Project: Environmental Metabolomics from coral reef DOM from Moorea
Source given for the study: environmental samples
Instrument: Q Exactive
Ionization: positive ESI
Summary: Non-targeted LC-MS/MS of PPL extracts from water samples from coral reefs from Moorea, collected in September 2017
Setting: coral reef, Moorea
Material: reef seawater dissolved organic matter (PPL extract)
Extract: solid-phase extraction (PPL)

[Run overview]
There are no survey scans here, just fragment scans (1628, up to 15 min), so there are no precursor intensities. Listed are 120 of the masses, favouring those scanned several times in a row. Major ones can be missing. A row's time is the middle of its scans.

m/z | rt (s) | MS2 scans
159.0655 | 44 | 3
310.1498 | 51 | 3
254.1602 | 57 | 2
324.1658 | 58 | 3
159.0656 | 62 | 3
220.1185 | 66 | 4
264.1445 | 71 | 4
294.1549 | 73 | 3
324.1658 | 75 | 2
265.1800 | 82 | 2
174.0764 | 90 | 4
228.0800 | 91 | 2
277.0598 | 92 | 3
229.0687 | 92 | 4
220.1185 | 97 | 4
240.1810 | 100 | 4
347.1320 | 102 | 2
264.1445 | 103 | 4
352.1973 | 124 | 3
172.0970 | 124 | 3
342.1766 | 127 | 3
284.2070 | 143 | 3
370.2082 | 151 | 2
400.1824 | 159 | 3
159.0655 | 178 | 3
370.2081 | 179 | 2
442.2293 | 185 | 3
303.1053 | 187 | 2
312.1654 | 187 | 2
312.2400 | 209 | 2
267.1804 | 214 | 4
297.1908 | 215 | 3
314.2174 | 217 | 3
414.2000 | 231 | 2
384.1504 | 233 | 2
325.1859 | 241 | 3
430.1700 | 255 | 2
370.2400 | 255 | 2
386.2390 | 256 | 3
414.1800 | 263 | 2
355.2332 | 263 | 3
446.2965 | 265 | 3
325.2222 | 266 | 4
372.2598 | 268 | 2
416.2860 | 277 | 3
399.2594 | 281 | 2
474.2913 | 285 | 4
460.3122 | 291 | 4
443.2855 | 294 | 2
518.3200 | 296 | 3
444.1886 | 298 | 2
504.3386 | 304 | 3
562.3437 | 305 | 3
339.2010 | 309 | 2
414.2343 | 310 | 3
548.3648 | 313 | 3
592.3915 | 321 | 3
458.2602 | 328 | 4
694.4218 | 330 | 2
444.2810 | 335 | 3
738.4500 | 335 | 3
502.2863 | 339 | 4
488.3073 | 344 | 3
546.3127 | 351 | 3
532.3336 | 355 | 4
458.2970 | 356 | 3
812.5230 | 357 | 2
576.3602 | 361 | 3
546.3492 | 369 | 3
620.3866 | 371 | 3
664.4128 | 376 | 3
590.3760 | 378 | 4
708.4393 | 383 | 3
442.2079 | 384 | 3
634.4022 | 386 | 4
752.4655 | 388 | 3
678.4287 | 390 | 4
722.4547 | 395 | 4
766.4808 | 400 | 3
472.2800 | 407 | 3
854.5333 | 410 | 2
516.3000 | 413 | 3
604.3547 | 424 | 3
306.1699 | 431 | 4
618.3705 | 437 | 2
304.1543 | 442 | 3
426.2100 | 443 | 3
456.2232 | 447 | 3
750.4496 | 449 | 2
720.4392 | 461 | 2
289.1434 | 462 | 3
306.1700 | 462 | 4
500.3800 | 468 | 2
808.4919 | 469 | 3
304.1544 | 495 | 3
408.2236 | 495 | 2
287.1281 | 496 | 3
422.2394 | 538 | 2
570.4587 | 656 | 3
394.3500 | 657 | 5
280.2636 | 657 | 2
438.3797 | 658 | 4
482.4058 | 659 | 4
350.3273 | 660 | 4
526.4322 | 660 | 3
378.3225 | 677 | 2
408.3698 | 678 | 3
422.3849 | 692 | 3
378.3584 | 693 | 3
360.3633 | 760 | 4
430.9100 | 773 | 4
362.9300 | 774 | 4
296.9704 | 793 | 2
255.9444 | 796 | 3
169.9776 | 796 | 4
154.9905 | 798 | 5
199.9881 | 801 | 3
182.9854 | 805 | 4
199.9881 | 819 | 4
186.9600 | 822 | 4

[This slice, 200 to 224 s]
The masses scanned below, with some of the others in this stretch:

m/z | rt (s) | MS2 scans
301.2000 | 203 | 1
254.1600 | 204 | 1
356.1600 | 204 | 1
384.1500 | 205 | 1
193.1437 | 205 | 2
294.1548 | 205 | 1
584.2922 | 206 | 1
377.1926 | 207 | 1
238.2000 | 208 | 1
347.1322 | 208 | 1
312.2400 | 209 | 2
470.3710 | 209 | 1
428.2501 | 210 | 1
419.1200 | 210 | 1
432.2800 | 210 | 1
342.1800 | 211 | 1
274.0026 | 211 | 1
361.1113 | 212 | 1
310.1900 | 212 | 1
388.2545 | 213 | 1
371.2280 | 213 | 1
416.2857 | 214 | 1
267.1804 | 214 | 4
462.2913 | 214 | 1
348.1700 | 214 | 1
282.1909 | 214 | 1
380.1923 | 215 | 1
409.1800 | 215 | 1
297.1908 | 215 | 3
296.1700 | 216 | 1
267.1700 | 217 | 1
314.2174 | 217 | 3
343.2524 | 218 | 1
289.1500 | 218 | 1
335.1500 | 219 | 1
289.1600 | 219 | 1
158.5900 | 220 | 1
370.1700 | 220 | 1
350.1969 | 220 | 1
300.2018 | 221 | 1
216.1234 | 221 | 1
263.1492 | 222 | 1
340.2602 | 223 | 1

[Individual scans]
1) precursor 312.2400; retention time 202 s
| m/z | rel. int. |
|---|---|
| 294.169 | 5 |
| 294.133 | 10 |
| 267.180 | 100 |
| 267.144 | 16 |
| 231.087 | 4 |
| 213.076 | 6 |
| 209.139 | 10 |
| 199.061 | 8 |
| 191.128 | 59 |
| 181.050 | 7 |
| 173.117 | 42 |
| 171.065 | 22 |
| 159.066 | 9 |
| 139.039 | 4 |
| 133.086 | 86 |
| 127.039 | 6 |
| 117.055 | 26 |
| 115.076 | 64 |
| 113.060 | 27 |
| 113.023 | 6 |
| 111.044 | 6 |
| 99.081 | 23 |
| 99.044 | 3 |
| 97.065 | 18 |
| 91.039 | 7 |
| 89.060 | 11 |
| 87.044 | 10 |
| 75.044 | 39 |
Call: Fragments with one fitting formula: 99.081 C6H11O+, 97.065 C6H9O+, 89.060 C4H9O2+, 87.044 C4H7O2+, 75.044 C3H7O2+. Formula: undetermined. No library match.

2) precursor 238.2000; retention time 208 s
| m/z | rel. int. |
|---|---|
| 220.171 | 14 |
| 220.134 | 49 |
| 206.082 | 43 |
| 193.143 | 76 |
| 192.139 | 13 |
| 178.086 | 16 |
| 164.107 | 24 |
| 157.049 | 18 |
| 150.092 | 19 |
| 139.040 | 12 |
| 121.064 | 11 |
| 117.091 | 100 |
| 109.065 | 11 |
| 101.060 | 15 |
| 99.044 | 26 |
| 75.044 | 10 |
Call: Formula: undetermined. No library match.

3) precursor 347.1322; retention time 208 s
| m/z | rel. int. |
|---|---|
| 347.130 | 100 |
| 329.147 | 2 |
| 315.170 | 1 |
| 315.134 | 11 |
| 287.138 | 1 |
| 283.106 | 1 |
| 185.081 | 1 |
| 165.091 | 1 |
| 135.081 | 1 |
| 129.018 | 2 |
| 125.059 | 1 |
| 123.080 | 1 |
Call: Ion formula probably C13H24NaO9+. Another ion of the same compound would help confirm this.

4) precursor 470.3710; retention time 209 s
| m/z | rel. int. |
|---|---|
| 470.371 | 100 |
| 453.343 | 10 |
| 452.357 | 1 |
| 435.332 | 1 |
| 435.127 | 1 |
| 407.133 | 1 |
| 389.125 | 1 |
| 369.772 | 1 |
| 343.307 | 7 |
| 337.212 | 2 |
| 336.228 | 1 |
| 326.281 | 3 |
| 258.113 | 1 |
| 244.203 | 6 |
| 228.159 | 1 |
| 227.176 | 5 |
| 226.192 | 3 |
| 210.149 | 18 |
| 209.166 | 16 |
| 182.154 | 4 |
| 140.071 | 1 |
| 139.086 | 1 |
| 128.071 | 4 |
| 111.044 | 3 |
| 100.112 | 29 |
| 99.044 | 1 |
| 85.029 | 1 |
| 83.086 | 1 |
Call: Likely formula C24H47N5O4 ([M+H]+, ion C24H48N5O4+).

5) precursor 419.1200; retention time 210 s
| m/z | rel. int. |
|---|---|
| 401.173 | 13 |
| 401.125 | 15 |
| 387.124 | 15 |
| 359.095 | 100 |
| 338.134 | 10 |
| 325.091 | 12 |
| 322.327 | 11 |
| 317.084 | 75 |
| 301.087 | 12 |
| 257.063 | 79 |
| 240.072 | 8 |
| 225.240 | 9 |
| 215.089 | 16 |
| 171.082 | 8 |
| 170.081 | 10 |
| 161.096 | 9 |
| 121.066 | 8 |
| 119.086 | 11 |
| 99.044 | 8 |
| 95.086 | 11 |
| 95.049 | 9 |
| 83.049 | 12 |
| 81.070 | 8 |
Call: Fragments with one fitting formula: 170.081 C8H12NO3+, 119.086 C9H11+, 99.044 C5H7O2+, 95.086 C7H11+, 83.049 C5H7O+. Formula: undetermined. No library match.

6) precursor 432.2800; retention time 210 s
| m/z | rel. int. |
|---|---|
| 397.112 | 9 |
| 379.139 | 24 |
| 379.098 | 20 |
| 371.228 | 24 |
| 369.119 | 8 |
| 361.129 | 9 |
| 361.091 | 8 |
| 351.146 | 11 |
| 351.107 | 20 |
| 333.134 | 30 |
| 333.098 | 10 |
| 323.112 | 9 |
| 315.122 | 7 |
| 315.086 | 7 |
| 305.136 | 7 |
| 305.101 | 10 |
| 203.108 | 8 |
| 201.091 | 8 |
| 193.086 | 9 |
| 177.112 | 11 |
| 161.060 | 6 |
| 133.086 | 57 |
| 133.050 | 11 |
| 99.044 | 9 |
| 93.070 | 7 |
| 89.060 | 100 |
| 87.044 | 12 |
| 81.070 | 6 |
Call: Likely Nonaethylene glycol, OCCOCCOCCOCCOCCOCCOCCOCCOCCO (C18H38O10, [M+NH4]+). This scan alone may not settle the call.
Possible structures for C18H38O10 [M+NH4]+ (probability):
- Nonaethylene glycol, OCCOCCOCCOCCOCCOCCOCCOCCOCCO: 0.70
- other: 0.30

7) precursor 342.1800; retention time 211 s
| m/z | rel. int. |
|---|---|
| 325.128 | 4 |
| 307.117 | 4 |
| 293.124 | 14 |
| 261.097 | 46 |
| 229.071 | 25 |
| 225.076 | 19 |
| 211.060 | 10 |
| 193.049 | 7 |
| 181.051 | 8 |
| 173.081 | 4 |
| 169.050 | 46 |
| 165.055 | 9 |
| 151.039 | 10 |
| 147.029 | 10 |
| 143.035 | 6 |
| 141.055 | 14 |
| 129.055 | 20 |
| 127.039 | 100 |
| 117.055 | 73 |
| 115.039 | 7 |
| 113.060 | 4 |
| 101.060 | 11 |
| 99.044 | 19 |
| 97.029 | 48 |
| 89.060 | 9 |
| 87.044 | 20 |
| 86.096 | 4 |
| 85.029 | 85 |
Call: Fragments with one fitting formula: 127.039 C6H7O3+, 117.055 C5H9O3+, 97.029 C5H5O2+, 87.044 C4H7O2+, 85.029 C4H5O2+. Formula: undetermined. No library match.

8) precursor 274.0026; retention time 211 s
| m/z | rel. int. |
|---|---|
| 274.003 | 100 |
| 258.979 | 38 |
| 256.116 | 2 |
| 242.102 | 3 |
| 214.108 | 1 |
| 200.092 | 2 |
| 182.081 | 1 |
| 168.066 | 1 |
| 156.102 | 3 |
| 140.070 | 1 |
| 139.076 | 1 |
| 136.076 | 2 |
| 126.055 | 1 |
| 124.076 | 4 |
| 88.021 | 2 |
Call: Formula: undetermined. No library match.

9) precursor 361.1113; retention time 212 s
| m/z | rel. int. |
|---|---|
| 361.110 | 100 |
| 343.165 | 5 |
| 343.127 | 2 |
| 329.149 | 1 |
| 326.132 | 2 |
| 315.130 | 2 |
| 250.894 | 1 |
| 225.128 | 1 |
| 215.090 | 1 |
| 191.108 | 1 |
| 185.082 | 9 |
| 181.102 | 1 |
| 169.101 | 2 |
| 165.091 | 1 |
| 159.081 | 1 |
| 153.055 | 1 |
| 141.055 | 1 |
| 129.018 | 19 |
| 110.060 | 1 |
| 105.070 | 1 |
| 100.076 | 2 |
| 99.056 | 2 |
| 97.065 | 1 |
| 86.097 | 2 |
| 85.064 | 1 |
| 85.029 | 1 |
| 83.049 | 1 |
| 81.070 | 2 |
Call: Likely formula C13H22O10 ([M+Na]+, ion C13H22NaO10+). Another ion of the same compound would help confirm this.

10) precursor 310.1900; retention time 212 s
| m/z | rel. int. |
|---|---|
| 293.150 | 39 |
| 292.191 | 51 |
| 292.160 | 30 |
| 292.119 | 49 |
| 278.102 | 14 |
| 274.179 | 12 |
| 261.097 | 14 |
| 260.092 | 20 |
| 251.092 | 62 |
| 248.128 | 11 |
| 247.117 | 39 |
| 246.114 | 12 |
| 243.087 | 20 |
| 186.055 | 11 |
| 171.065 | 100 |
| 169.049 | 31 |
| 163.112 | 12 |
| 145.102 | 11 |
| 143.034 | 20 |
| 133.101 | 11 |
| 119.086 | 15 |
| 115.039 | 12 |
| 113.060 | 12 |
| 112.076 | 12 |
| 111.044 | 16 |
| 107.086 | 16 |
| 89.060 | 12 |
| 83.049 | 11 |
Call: Fragments with one fitting formula: 163.112 C11H15O+, 119.086 C9H11+, 112.076 C6H10NO+, 107.086 C8H11+, 89.060 C4H9O2+. Formula: undetermined. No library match.

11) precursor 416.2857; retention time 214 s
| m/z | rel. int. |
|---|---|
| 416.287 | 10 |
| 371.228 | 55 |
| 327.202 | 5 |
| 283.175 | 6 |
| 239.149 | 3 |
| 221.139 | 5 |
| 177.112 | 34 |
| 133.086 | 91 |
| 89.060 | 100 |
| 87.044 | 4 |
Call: Precursor loses C2H7N to 371.228. Likely formula C18H38O9 ([M+NH4]+, ion C18H42NO9+). Likely class: Organooxygen compounds.
Possible structures for C18H38O9 [M+NH4]+ (probability):
- 3,6,9,12,15,18,21,24-octaoxahexacosan-1-ol, CCOCCOCCOCCOCCOCCOCCOCCOCCO: 0.41
- other: 0.59

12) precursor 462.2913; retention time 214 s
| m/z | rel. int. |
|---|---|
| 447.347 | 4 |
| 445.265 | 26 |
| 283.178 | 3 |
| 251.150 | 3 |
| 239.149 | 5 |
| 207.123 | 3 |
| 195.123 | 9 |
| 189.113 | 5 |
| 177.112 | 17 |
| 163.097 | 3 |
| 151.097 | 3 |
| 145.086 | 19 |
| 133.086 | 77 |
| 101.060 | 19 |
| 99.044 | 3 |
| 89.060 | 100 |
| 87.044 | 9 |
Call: Peaks explained: 445.265 C19H41O11+, 177.112 C8H17O4+, 89.060 C4H9O2+. Level 3: related to the [M+NH4]+ ion of undecaethylene glycol, OCCOCCOCCOCCOCCOCCOCCOCCOCCOCCOCCO, with -C3H6O (-58.0419 Da). Formula C19H40O11, [M+NH4]+. The link is tentative.

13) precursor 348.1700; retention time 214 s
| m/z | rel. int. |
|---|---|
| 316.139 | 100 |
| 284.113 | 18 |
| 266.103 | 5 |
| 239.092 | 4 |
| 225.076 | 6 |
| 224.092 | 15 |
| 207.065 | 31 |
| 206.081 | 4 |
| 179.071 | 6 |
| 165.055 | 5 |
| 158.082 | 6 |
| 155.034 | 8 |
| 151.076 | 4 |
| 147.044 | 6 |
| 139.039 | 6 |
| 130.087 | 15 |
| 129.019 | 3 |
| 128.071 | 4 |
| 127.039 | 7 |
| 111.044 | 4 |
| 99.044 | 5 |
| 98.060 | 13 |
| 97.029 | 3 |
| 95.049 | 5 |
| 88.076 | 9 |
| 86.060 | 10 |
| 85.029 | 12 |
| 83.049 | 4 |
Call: Probably not a sample metabolite as such: calcium adduct ion, CaC14H30NO6+.

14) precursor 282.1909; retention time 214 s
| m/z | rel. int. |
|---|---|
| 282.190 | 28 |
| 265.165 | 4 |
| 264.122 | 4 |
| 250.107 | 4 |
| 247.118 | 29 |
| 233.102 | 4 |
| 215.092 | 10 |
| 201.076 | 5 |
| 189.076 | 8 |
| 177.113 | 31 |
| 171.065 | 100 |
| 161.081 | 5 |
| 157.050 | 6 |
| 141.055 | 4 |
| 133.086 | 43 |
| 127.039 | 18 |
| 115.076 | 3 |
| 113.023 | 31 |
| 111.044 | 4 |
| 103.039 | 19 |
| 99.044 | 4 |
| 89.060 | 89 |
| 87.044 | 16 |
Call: Assigned ions: 177.113 C8H17O4+, 113.023 C5H5O3+, 89.060 C4H9O2+. Likely formula C12H24O6 ([M+NH4]+, ion C12H28NO6+).
Possible structures for C12H24O6 [M+NH4]+ (probability):
- 18-Crown-6, C1COCCOCCOCCOCCOCCO1: 0.13
- other: 0.87

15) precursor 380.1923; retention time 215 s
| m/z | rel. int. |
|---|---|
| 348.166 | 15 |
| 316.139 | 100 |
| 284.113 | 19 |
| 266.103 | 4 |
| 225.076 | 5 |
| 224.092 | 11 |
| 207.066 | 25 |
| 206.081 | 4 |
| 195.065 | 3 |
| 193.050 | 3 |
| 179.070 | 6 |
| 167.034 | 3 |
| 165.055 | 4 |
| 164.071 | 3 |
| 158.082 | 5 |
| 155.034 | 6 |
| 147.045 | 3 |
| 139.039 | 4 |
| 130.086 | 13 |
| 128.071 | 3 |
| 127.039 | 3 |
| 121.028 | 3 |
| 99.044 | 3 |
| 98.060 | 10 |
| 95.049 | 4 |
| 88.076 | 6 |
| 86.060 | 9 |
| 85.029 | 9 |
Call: Precursor loses CH4O to 348.166. Likely formula C16H29NO9 ([M+H]+, ion C16H30NO9+).

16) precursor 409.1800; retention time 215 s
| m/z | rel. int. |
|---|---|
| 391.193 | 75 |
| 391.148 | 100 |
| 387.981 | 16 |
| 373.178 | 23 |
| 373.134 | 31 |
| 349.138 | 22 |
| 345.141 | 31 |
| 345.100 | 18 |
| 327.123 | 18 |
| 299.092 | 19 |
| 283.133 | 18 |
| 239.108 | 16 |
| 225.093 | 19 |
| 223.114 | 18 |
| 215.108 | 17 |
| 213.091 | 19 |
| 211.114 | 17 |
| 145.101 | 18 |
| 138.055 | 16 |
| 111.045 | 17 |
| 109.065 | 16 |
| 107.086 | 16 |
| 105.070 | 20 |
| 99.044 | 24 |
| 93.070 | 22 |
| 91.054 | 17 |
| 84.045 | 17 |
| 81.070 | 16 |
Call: Fragments with one fitting formula: 145.101 C11H13+, 105.070 C8H9+, 99.044 C5H7O2+, 93.070 C7H9+, 84.045 C4H6NO+. Formula: undetermined. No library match.

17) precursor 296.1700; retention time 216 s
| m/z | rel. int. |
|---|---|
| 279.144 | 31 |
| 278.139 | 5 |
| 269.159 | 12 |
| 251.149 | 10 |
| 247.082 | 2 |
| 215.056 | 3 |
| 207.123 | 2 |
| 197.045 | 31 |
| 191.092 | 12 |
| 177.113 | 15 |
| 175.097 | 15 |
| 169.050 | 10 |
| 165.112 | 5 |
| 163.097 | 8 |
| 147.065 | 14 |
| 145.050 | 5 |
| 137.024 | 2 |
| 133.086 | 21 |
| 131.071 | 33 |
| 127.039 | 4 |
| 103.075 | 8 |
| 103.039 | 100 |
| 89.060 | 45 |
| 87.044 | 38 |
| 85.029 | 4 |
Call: Precursor loses NH3 to 279.144, HCN to 269.159, CH3NO to 251.149. Tentatively 1,4,7,10,13,16-hexaoxacyclooctadecan-2-one, O=C1COCCOCCOCCOCCOCCO1 (C12H22O7, [M+NH4]+).
Possible structures for C12H22O7 [M+NH4]+ (probability):
- 1,4,7,10,13,16-hexaoxacyclooctadecan-2-one, O=C1COCCOCCOCCOCCOCCO1: 0.65
- other: 0.35

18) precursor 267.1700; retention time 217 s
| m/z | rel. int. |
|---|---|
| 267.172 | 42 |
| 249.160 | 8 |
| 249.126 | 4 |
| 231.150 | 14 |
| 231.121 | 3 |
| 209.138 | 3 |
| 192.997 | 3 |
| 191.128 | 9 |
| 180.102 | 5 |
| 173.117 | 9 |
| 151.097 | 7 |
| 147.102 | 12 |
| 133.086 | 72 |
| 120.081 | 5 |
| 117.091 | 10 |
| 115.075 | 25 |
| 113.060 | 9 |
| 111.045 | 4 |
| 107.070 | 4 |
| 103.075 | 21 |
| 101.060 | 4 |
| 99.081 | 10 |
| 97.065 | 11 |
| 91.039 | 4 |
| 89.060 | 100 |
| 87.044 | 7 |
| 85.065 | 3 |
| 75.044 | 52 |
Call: Precursor loses 2 H2O to 231.150. Assigned product ions: 231.150 C14H19N2O+, 115.075 C6H11O2+, 103.075 C5H11O2+, 75.044 C3H7O2+. Ion formula probably C14H23N2O3+.

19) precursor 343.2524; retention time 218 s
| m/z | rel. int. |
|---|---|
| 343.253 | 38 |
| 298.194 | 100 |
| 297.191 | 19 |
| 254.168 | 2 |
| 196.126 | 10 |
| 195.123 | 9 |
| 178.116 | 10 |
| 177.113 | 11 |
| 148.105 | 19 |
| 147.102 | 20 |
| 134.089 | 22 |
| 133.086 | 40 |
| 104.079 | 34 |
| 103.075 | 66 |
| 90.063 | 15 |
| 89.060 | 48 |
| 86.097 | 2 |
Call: Precursor loses C2H7N to 298.194. Ion formula probably C15H36NO7+. The selected precursor is its M+1 isotope peak.

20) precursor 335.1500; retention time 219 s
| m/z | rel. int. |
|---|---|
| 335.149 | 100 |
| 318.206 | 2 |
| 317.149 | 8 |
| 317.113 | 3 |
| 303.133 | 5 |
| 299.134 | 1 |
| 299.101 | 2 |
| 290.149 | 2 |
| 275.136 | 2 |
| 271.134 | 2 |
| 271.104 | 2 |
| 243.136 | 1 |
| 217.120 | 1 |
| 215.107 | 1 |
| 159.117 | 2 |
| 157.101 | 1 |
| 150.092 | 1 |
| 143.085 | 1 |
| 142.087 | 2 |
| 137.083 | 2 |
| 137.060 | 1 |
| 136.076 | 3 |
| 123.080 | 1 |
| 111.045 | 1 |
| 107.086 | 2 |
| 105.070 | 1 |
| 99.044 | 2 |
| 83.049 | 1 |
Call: Precursor loses CH2O2 + H2O to 271.134, C6H8O6 to 159.117. Fragments with one fitting formula: 159.117 C12H15+, 142.087 C7H12NO2+, 136.076 C8H10NO+, 107.086 C8H11+, 83.049 C5H7O+. Formula: undetermined. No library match.

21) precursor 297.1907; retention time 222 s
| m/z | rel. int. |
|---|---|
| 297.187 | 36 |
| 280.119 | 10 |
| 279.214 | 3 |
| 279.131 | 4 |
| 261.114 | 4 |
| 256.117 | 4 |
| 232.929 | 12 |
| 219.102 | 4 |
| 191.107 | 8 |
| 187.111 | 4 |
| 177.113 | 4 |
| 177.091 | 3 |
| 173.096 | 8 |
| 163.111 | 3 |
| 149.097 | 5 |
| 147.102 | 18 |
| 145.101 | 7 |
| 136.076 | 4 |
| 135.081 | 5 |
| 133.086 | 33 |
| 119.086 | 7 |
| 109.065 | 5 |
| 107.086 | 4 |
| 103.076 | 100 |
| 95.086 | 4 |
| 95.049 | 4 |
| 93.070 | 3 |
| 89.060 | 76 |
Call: Fragments: 103.076 C5H11O2+, 89.060 C4H9O2+. Likely formula C13H28O7 ([M+H]+, ion C13H29O7+).
Possible structures for C13H28O7 [M+H]+ (probability):
- hexaethylene glycol monomethyl ether, COCCOCCOCCOCCOCCOCCO: 0.46
- other: 0.54

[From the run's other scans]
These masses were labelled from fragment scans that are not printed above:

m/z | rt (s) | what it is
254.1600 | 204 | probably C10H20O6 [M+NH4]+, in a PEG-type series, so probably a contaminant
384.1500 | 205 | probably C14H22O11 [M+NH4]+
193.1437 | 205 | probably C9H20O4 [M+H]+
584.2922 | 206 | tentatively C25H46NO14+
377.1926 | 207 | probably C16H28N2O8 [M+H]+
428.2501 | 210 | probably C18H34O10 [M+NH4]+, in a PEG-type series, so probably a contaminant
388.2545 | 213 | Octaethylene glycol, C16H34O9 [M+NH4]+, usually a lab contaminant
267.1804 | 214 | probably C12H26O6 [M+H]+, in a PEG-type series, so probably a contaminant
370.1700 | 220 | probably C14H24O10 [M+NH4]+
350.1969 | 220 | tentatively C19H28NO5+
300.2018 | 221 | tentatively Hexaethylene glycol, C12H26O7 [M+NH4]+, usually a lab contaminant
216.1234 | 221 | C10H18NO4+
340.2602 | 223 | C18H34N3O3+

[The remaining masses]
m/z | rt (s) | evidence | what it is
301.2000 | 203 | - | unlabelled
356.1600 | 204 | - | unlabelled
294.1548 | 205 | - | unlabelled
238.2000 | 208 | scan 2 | unlabelled
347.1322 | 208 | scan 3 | tentatively C13H24NaO9+
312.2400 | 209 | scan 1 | unlabelled
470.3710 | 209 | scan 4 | probably C24H47N5O4 [M+H]+
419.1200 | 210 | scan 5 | unlabelled
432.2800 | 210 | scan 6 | likely Nonaethylene glycol, C18H38O10 [M+NH4]+, usually a lab contaminant
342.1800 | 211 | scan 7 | unlabelled
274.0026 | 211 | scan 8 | unlabelled
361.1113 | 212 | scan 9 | probably C13H22O10 [M+Na]+
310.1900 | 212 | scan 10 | unlabelled
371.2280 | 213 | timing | probably [M+H]+ of the molecule that gives 388.2545 (Octaethylene glycol), usually a lab contaminant
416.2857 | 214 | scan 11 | probably C18H38O9 [M+NH4]+, in a PEG-type series, so probably a contaminant
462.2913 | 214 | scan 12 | probably C19H40O11 [M+NH4]+, in a PEG-type series, so probably a contaminant
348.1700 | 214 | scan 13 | probably a calcium adduct ion
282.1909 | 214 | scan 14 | probably C12H24O6 [M+NH4]+
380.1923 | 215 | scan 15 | probably C16H29NO9 [M+H]+
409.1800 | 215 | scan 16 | unlabelled
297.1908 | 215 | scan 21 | probably C13H28O7 [M+H]+
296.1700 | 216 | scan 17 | tentatively 1,4,7,10,13,16-hexaoxacyclooctadecan-2-one, C12H22O7 [M+NH4]+, usually a lab contaminant
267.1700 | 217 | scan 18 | tentatively C14H23N2O3+
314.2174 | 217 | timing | probably [M+NH4]+ of the molecule that gives 297.1908 (C13H28O7)
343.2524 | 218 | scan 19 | perhaps an isotope peak of C15H36NO7+
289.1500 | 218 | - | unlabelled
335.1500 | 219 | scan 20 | unlabelled
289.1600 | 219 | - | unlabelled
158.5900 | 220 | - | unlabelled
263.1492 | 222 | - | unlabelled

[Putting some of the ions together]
- At 213 s, 2 masses probably come from one molecule, Octaethylene glycol (C16H34O9), usually a lab contaminant: 388.2545 [M+NH4]+ and 371.2280 [M+H]+.
- At 215 s, 2 masses probably come from one molecule, C13H28O7: 297.1908 [M+H]+ and 314.2174 [M+NH4]+.